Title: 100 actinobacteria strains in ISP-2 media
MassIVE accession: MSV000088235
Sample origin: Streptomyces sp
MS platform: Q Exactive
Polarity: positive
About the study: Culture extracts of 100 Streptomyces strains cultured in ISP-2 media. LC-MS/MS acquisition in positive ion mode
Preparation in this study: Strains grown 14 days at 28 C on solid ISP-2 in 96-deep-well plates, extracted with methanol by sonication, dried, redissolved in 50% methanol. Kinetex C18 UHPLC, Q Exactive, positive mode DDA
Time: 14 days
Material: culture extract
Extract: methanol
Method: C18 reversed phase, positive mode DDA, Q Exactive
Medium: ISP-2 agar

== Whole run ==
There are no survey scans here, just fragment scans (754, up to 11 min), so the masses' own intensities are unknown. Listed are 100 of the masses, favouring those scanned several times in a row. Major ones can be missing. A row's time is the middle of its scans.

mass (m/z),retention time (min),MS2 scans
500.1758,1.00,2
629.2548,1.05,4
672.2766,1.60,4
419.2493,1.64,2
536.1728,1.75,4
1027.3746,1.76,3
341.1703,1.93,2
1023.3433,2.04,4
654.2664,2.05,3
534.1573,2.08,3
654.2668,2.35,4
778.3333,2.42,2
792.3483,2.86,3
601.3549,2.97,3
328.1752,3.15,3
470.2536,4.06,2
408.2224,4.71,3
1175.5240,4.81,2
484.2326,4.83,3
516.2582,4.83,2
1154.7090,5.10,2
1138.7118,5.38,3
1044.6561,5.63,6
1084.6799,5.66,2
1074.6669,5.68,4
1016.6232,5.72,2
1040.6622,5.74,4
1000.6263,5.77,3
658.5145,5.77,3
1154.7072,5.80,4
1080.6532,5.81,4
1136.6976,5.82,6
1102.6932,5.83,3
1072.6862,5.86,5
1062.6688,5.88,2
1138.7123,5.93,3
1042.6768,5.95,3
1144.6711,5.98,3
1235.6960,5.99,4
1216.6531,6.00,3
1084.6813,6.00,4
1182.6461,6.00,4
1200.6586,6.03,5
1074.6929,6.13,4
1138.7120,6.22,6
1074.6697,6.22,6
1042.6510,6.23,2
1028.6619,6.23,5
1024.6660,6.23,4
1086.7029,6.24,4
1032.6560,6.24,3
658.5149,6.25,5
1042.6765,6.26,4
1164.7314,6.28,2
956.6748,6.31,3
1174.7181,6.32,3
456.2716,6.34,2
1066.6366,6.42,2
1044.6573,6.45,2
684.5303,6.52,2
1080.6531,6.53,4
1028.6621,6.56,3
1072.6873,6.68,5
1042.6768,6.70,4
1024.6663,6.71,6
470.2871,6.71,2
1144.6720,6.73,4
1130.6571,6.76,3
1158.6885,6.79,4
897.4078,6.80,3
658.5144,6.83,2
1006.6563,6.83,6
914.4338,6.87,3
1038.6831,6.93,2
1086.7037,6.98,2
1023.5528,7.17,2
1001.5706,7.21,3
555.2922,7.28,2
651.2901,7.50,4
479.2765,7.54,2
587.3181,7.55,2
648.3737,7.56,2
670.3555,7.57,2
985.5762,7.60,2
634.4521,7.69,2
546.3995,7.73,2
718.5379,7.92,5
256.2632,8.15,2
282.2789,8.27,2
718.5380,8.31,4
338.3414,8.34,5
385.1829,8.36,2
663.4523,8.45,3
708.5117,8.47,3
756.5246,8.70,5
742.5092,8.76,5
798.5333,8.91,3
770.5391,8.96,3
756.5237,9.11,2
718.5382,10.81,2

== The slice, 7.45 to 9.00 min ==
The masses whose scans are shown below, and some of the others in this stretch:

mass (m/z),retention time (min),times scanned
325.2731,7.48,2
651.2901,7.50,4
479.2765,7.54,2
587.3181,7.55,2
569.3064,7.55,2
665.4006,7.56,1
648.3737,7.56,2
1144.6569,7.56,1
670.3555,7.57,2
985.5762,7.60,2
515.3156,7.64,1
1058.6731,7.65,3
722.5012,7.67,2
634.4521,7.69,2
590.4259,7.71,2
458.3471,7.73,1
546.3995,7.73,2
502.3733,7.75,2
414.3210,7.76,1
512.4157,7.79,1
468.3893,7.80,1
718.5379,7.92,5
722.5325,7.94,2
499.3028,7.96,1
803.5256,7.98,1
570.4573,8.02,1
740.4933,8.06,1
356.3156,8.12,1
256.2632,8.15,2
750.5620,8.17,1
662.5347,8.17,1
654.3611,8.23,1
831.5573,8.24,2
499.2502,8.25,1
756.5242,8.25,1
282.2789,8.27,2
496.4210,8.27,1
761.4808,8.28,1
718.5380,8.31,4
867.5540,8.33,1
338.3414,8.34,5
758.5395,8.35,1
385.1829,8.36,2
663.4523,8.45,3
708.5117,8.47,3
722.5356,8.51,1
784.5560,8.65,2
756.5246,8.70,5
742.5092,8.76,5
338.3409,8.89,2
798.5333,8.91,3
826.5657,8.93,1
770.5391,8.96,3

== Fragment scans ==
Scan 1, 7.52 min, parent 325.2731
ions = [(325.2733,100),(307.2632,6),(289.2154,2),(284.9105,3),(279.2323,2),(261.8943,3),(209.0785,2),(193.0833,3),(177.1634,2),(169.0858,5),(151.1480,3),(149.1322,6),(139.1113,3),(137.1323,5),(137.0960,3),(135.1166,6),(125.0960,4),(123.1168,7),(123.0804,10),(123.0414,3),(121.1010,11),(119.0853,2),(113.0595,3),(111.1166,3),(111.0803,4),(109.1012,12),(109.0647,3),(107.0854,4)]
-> The ion is C20H37O3+.
Fragment ions: 107.0854 C8H11+; 109.0647 C7H9O+; 109.1012 C8H13+; 111.0803 C7H11O+; 111.1166 C8H15+; 113.0595 C6H9O2+; 119.0853 C9H11+; 121.1010 C9H13+; 123.0804 C8H11O+; 123.1168 C9H15+; 125.0960 C8H13O+; 135.1166 C10H15+; 137.0960 C9H13O+; 137.1323 C10H17+; 139.1113 C9H15O+; 149.1322 C11H17+; 151.1480 C11H19+; 169.0858 C9H13O3+; 177.1634 C13H21+; 279.2323 C18H31O2+ loss of C2H6O; 307.2632 C20H35O2+ loss of H2O; 325.2733 C20H37O3+ precursor

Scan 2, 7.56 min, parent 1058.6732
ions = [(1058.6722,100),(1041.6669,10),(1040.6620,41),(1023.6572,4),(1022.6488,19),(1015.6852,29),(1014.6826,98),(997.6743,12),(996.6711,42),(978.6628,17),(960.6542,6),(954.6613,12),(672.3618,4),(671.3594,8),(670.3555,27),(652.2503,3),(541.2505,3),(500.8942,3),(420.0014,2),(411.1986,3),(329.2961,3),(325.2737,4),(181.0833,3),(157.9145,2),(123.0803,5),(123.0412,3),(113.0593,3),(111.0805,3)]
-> [M+H]+ of C54H95N3O17; probably Niphithricin A, Copiamycin, CNC(=N)NCCCC=CCCCC(C)CC(C)C1OC(=O)C=CC(C)C(O)CC(O)C(C)C(O)CCC(C)C(O)CC2(O)OC(CC(OC(=O)CC(=O)O)CC(O)CC(O)C(C)C(O)C=CC1C)CC(O)C2O or a near isomer.
Structure candidates for C54H95N3O17 [M+H]+, most likely first: Niphithricin A, Copiamycin, CNC(=N)NCCCC=CCCCC(C)CC(C)C1OC(=O)C=CC(C)C(O)CC(O)C(C)C(O)CCC(C)C(O)CC2(O)OC(CC(OC(=O)CC(=O)O)CC(O)CC(O)C(C)C(O)C=CC1C)CC(O)C2O (0.35); other (0.65)
Fragment ions: 123.0803 C8H11O+; 670.3555 C32H52N3O12+; 954.6613 C51H92N3O13+; 978.6628 C53H92N3O13+ loss of CH4O4; 996.6711 C53H94N3O14+ loss of CH2O3; 1014.6826 C53H96N3O15+ loss of CO2; 1022.6488 C54H92N3O15+ loss of 2 H2O; 1040.6620 C54H94N3O16+ loss of H2O; 1058.6722 C54H96N3O17+ precursor

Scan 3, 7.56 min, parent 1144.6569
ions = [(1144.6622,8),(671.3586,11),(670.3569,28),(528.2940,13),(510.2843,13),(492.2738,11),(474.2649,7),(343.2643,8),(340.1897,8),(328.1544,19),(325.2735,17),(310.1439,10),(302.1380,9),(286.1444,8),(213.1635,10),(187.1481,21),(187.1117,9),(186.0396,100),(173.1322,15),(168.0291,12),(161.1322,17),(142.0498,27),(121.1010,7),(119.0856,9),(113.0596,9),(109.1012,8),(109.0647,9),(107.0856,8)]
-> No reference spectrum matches. Formula: undetermined. By mass alone: 173.1322 C13H17+, 161.1322 C12H17+, 142.0498 C6H8NO3+, 121.1010 C9H13+, 119.0856 C9H11+, 109.1012 C8H13+, 107.0856 C8H11+.

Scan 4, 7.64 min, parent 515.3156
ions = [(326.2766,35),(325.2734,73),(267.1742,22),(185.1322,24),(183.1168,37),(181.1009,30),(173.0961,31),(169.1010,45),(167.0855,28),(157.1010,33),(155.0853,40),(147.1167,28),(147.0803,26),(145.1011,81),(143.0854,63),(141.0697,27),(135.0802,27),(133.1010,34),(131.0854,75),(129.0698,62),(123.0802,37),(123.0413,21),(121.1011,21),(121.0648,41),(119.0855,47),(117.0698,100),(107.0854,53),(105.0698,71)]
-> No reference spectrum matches. Candidate ion formulas, none certain: C34H43O4+ 0.68; C26H47N2O6S+ 0.10. Assuming C34H43O4+: assigned product ions: 267.1742 C19H23O+, 185.1322 C14H17+, 183.1168 C14H15+, 181.1009 C14H13+, 173.0961 C12H13O+, 169.1010 C13H13+, 167.0855 C13H11+, 157.1010 C12H13+, 155.0853 C12H11+, 147.1167 C11H15+, 147.0803 C10H11O+, 145.1011 C11H13+, 143.0854 C11H11+, 141.0697 C11H9+, 135.0802 C9H11O+, 133.1010 C10H13+, 131.0854 C10H11+, 129.0698 C10H9+, 123.0802 C8H11O+, 121.1011 C9H13+, 121.0648 C8H9O+, 119.0855 C9H11+, 117.0698 C9H9+, 107.0854 C8H11+, 105.0698 C8H9+.

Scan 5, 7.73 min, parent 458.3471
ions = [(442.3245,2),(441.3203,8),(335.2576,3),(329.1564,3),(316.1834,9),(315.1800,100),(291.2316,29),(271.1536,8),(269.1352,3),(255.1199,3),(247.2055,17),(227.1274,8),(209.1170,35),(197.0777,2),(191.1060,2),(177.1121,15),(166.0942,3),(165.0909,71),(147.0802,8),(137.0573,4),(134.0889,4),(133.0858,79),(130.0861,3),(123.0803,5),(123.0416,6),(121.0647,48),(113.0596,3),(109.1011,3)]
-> Likely formula C25H44O6 ([M+NH4]+, ion C25H48NO6+). Likely class: Benzene and substituted derivatives.
Structure candidates for C25H44O6 [M+NH4]+, most likely first: CCCCCCC(C)(C)c1ccc(OCCOCCOCCOCCOCCO)cc1 (0.43); CCCCCCCCCc1ccc(OCCOCCOCCOCCOCCO)cc1 (0.11); CCCCCC(C)(CC)c1ccc(OCCOCCOCCOCCOCCO)cc1 (0.04); CCC(C)CCC(CC)c1ccc(OCCOCCOCCOCCOCCO)cc1 (0.04); other (0.38)
Fragment ions: 121.0647 C8H9O+; 123.0803 C8H11O+; 147.0802 C10H11O+; 165.0909 C10H13O2+; 209.1170 C12H17O3+; 227.1274 C12H19O4+; 247.2055 C17H27O+; 271.1536 C14H23O5+; 315.1800 C16H27O6+; 441.3203 C25H45O6+ loss of NH3

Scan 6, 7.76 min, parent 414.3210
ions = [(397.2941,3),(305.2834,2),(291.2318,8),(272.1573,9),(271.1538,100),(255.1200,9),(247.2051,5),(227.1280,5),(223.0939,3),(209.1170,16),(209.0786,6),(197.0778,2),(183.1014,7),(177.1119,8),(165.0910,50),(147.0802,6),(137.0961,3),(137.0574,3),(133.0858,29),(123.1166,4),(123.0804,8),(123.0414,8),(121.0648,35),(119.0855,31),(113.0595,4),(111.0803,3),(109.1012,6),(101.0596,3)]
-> Likely formula C23H40O5 ([M+NH4]+, ion C23H44NO5+).
Structure candidates for C23H40O5 [M+NH4]+, most likely first: CCCCCCC(C)(C)c1ccc(OCCOCCOCCOCCO)cc1 (0.08); nonoxynol 4, CCCCCCCCCc1ccc(OCCOCCOCCOCCO)cc1 (0.06); other (0.86)
Fragment ions: 109.1012 C8H13+; 119.0855 C9H11+; 121.0648 C8H9O+; 123.0804 C8H11O+; 147.0802 C10H11O+; 165.0910 C10H13O2+; 183.1014 C10H15O3+; 209.1170 C12H17O3+; 227.1280 C12H19O4+; 271.1538 C14H23O5+

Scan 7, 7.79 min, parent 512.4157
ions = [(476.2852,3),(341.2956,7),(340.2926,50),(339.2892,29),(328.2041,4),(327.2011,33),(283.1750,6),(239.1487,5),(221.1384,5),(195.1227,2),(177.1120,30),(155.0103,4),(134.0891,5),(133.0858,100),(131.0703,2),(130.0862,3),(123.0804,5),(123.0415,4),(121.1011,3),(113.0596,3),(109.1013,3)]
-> Likely formula C26H54O8 ([M+NH4]+, ion C26H58NO8+). Likely class: Organooxygen compounds.
Structure candidates for C26H54O8 [M+NH4]+, most likely first: Dodecylheptaglycol, CCCCCCCCCCCCOCCOCCOCCOCCOCCOCCOCCO (0.38); CCCCCCCCCCC(C)OCCOCCOCCOCCOCCOCCOCCO (in silico) (0.04); CCCCCCCC(CCCC)OCCOCCOCCOCCOCCOCCOCCO (0.04); other (0.54)
Fragment ions: 123.0804 C8H11O+; 133.0858 C6H13O3+; 177.1120 C8H17O4+; 221.1384 C10H21O5+; 239.1487 C10H23O6+; 283.1750 C12H27O7+; 327.2011 C14H31O8+

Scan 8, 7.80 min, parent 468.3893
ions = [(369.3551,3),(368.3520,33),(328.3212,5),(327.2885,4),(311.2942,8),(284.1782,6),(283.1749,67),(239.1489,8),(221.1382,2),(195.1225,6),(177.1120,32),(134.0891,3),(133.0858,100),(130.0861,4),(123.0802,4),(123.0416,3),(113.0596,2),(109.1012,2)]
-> The ion is C24H54NO7+. Likely class: Organooxygen compounds.
Fragment ions: 195.1225 C8H19O5+; 239.1489 C10H23O6+; 283.1749 C12H27O7+; 368.3520 C23H46NO2+

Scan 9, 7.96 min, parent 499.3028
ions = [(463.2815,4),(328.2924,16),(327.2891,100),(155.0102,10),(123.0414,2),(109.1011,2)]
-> Tentatively the lipid LPG 17:0 (C23H47O9P, [M+H]+).
Fragment ions: 155.0102 C3H8O5P+; 327.2891 C20H39O3+; 463.2815 C23H44O7P+ loss of 2 H2O

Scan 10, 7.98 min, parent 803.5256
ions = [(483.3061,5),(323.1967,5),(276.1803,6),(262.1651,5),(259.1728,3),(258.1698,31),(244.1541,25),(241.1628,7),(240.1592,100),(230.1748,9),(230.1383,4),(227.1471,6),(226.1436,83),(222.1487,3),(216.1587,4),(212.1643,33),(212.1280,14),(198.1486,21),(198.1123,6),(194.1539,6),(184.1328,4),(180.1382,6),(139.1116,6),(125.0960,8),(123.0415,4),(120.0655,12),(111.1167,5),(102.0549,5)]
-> Tentative composition C41H75N2O13+. This ion alone may not settle the call.
Fragment ions: 102.0549 C4H8NO2+; 111.1167 C8H15+; 120.0655 C4H10NO3+; 125.0960 C8H13O+; 139.1116 C9H15O+; 180.1382 C11H18NO+; 184.1328 C10H18NO2+; 194.1539 C12H20NO+; 198.1123 C10H16NO3+; 198.1486 C11H20NO2+; 212.1280 C11H18NO3+; 212.1643 C12H22NO2+; 216.1587 C11H22NO3+; 226.1436 C12H20NO3+; 230.1748 C12H24NO3+; 240.1592 C13H22NO3+; 244.1541 C12H22NO4+; 258.1698 C13H24NO4+; 262.1651 C12H24NO5+; 276.1803 C13H26NO5+; 323.1967 C17H27N2O4+; 483.3061 C25H43N2O7+

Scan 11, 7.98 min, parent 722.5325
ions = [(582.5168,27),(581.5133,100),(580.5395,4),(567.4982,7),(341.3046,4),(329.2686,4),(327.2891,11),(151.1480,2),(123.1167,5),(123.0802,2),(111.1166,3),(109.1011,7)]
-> Tentative composition C38H77NO9P+. Likely class: Glycerophospholipids.
Fragment ions: 109.1011 C8H13+; 123.1167 C9H15+; 327.2891 C20H39O3+; 567.4982 C35H67O5+; 581.5133 C36H69O5+

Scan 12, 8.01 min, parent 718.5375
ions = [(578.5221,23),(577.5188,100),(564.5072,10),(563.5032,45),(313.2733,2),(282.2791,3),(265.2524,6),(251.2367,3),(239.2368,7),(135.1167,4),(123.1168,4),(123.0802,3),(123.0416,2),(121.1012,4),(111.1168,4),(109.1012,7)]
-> Level 3: PE 34:1 | C39H76NO8P | [M+H]+. Only the total of carbons and double bonds is known.
Fragment ions: 109.1012 C8H13+; 121.1012 C9H13+; 239.2368 C16H31O+; 265.2524 C18H33O+; 563.5032 C36H67O4+; 577.5188 C37H69O4+

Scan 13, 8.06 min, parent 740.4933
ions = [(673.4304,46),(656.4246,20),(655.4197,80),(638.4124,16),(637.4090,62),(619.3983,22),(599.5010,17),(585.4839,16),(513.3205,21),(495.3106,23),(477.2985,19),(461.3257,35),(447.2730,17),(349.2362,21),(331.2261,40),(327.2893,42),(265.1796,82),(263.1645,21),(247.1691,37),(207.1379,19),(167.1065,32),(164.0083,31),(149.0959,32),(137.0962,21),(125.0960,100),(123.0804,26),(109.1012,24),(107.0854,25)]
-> Likely formula C40H66O11 ([M+NH4]+, ion C40H70NO11+).
Fragment ions: 107.0854 C8H11+; 109.1012 C8H13+; 123.0804 C8H11O+; 125.0960 C8H13O+; 137.0962 C9H13O+; 149.0959 C10H13O+; 167.1065 C10H15O2+; 207.1379 C13H19O2+; 247.1691 C16H23O2+; 263.1645 C16H23O3+; 265.1796 C16H25O3+; 327.2893 C20H39O3+; 331.2261 C21H31O3+; 349.2362 C21H33O4+; 447.2730 C26H39O6+; 461.3257 C28H45O5+; 599.5010 C39H67O4+; 637.4090 C39H57O7+; 655.4197 C39H59O8+; 673.4304 C39H61O9+

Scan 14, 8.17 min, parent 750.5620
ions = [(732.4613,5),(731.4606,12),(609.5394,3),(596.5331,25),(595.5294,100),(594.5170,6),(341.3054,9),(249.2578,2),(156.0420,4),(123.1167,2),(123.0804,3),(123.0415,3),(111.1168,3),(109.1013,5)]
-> Tentative composition C40H81NO9P+.
Fragment ions: 109.1013 C8H13+; 341.3054 C21H41O3+; 595.5294 C37H71O5+

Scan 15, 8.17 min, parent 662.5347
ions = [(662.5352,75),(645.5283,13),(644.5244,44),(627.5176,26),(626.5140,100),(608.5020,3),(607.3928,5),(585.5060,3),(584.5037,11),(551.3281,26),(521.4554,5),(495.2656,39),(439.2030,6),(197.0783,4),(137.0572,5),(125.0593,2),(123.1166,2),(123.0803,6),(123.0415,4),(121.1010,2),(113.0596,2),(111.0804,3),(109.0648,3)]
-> Tentative composition C40H72NO6+.
Fragment ions: 123.0803 C8H11O+; 521.4554 C33H61O4+; 584.5037 C38H66NO3+ loss of C2H6O3; 626.5140 C40H68NO4+ loss of 2 H2O; 644.5244 C40H70NO5+ loss of H2O; 662.5352 C40H72NO6+ precursor

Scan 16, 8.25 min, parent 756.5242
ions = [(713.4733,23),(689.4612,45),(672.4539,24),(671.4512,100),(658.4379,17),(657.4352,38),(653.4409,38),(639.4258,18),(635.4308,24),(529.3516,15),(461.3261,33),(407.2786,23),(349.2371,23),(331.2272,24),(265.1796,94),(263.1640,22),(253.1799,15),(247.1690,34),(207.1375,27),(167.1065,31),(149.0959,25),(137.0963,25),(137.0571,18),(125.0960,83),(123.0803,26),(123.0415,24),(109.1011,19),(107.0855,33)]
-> The ion is C41H74NO11+.
Fragment ions: 107.0855 C8H11+; 109.1011 C8H13+; 123.0803 C8H11O+; 125.0960 C8H13O+; 137.0963 C9H13O+; 149.0959 C10H13O+; 167.1065 C10H15O2+; 207.1375 C13H19O2+; 247.1690 C16H23O2+; 253.1799 C15H25O3+; 263.1640 C16H23O3+; 265.1796 C16H25O3+; 331.2272 C21H31O3+; 349.2371 C21H33O4+; 407.2786 C24H39O5+; 461.3261 C28H45O5+; 639.4258 C39H59O7+; 653.4409 C40H61O7+; 657.4352 C39H61O8+; 671.4512 C40H63O8+; 689.4612 C40H65O9+; 713.4733 C38H67NO11+•

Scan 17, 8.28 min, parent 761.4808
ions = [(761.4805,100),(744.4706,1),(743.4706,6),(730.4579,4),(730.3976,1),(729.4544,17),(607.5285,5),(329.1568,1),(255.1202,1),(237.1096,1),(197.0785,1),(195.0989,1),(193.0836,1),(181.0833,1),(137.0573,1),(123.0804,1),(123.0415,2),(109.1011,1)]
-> Likely formula C41H70O11 ([M+Na]+, ion C41H70NaO11+).
Structure candidates for C41H70O11 [M+Na]+, most likely first: COC1CC(CC2CCC(C)C(C(C)C(=O)O)O2)OC2(OC(C)(C3CCC(C)(C4OC(C5OC(CO)(OC)C(C)CC5C)CC4C)O3)CC2C)C1C (0.06); COC1CC(CC(O)CCC(C)C=C(C)C(=O)O)OC2(OC(C)(C3CCC(C)(C4OC(C5OC(OC)(OC)C(C)CC5C)CC4C)O3)CC2C)C1C (0.04); COC(=O)C(C)C1OC(CC2CC(OC)C(C)C3(O2)OC(C)(C2CCC(C)(C4OC(C5OC(O)(CO)C(C)CC5C)CC4C)O2)CC3C)CCC1C (in silico) (0.03); other (0.87)
Fragment ions: 123.0415 C5H8NaO2+; 123.0804 C8H11O+; 137.0573 C6H10NaO2+; 181.0833 C8H14NaO3+; 197.0785 C8H14NaO4+; 237.1096 C11H18NaO4+; 255.1202 C11H20NaO5+; 729.4544 C40H66NaO10+ loss of CH4O; 743.4706 C41H68NaO10+ loss of H2O; 761.4805 C41H70NaO11+ precursor

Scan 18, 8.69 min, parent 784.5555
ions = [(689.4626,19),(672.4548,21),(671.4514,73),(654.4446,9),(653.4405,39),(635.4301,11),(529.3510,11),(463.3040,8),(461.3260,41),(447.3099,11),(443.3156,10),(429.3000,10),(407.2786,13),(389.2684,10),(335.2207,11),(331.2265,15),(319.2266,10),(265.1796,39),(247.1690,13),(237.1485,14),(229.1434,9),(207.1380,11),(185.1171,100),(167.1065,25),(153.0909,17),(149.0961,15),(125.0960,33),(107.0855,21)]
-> Likely formula C43H74O11 ([M+NH4]+, ion C43H78NO11+).
Fragment ions: 107.0855 C8H11+; 125.0960 C8H13O+; 149.0961 C10H13O+; 153.0909 C9H13O2+; 167.1065 C10H15O2+; 185.1171 C10H17O3+; 207.1380 C13H19O2+; 229.1434 C12H21O4+; 237.1485 C14H21O3+; 247.1690 C16H23O2+; 265.1796 C16H25O3+; 319.2266 C20H31O3+; 331.2265 C21H31O3+; 335.2207 C20H31O4+; 389.2684 C24H37O4+; 407.2786 C24H39O5+; 429.3000 C27H41O4+; 447.3099 C27H43O5+; 461.3260 C28H45O5+; 463.3040 C27H43O6+; 653.4405 C40H61O7+; 671.4514 C40H63O8+; 689.4626 C40H65O9+

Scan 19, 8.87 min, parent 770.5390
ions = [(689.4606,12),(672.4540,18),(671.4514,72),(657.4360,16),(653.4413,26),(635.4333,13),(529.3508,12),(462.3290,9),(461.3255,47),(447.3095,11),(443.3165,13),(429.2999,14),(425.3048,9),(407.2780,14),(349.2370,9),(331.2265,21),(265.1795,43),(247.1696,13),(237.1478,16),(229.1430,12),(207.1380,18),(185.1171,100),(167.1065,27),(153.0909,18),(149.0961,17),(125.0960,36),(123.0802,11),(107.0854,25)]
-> Likely formula C42H72O11 ([M+NH4]+, ion C42H76NO11+).
Fragment ions: 107.0854 C8H11+; 123.0802 C8H11O+; 125.0960 C8H13O+; 149.0961 C10H13O+; 153.0909 C9H13O2+; 167.1065 C10H15O2+; 185.1171 C10H17O3+; 207.1380 C13H19O2+; 229.1430 C12H21O4+; 237.1478 C14H21O3+; 247.1696 C16H23O2+; 265.1795 C16H25O3+; 331.2265 C21H31O3+; 349.2370 C21H33O4+; 407.2780 C24H39O5+; 447.3095 C27H43O5+; 461.3255 C28H45O5+; 635.4333 C33H63O11+; 653.4413 C40H61O7+; 657.4360 C39H61O8+; 671.4514 C40H63O8+; 689.4606 C40H65O9+

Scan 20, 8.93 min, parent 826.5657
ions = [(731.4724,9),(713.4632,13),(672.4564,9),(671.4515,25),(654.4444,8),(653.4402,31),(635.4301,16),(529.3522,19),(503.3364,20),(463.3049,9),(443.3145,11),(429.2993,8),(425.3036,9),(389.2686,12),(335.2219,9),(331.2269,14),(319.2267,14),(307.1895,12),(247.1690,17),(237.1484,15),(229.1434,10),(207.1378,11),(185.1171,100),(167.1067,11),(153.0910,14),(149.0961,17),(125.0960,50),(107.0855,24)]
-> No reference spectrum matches. Formula: undetermined. By mass alone: 149.0961 C10H13O+, 107.0855 C8H11+.

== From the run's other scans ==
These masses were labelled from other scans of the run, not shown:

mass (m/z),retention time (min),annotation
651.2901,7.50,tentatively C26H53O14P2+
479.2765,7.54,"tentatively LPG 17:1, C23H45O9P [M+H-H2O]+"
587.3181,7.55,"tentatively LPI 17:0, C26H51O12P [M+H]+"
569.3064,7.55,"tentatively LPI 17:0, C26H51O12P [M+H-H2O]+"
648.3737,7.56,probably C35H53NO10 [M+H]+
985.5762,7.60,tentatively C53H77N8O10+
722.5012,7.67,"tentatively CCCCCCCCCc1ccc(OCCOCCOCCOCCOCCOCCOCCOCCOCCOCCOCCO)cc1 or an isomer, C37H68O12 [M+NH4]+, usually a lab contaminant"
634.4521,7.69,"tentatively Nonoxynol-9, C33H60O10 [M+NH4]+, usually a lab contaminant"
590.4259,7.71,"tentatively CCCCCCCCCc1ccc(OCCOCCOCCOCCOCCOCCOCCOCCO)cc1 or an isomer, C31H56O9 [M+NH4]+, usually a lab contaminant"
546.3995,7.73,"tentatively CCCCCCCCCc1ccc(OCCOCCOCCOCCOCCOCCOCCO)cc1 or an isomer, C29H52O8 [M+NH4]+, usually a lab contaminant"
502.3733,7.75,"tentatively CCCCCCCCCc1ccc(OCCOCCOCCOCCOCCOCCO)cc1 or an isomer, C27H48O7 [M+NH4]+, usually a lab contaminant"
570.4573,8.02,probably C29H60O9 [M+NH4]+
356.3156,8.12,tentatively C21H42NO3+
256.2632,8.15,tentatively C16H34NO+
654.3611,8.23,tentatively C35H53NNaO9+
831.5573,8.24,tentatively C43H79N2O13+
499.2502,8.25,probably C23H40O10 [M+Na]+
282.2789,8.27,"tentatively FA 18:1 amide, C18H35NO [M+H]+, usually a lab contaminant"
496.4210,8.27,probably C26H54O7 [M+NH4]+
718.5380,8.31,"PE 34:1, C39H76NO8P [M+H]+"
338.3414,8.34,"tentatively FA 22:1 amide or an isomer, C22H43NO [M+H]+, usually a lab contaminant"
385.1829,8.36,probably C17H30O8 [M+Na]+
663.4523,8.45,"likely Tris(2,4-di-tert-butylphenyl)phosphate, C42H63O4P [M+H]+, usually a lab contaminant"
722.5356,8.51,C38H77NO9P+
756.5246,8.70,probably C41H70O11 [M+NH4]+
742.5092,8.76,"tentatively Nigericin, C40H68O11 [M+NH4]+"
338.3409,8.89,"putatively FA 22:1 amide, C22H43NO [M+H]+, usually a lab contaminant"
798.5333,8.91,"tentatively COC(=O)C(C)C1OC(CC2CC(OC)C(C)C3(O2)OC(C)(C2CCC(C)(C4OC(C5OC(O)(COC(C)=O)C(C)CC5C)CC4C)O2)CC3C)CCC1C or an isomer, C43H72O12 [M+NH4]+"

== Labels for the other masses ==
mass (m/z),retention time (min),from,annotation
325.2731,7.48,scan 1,C20H37O3+
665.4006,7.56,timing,probably [M+NH4]+ of the molecule that gives 648.3737 (C35H53NO10)
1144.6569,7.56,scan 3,no label
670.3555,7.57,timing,probably [M+Na]+ of the molecule that gives 648.3737 (C35H53NO10)
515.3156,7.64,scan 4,no label
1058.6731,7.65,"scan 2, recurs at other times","likely Niphithricin A, Copiamycin or an isomer, C54H95N3O17 [M+H]+ (perhaps background, or a peak's tail)"
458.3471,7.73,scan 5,"probably C25H44O6 [M+NH4]+, in a PEG-type series, so probably a contaminant"
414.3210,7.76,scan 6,"probably C23H40O5 [M+NH4]+, in a PEG-type series, so probably a contaminant"
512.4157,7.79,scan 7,probably C26H54O8 [M+NH4]+
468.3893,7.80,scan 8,C24H54NO7+
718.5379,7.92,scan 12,"PE 34:1, C39H76NO8P [M+H]+"
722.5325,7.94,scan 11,tentatively C38H77NO9P+
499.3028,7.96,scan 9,"tentatively LPG 17:0, C23H47O9P [M+H]+"
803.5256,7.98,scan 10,tentatively C41H75N2O13+
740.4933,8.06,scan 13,probably C40H66O11 [M+NH4]+
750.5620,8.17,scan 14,tentatively C40H81NO9P+
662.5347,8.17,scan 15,tentatively C40H72NO6+
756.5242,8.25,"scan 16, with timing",probably [M+NH4]+ of the molecule that gives 761.4808 (C41H70O11)
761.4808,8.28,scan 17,probably C41H70O11 [M+Na]+
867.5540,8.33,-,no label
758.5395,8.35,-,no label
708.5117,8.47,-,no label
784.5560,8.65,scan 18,probably C43H74O11 [M+NH4]+
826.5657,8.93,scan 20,no label
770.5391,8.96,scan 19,probably C42H72O11 [M+NH4]+

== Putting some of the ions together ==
- At 7.56 min, 3 masses probably come from one molecule, C35H53NO10: 648.3737 [M+H]+, 670.3555 [M+Na]+ and 665.4006 [M+NH4]+.
- At 8.28 min, 2 masses probably come from one molecule, C41H70O11: 761.4808 [M+Na]+ and 756.5242 [M+NH4]+.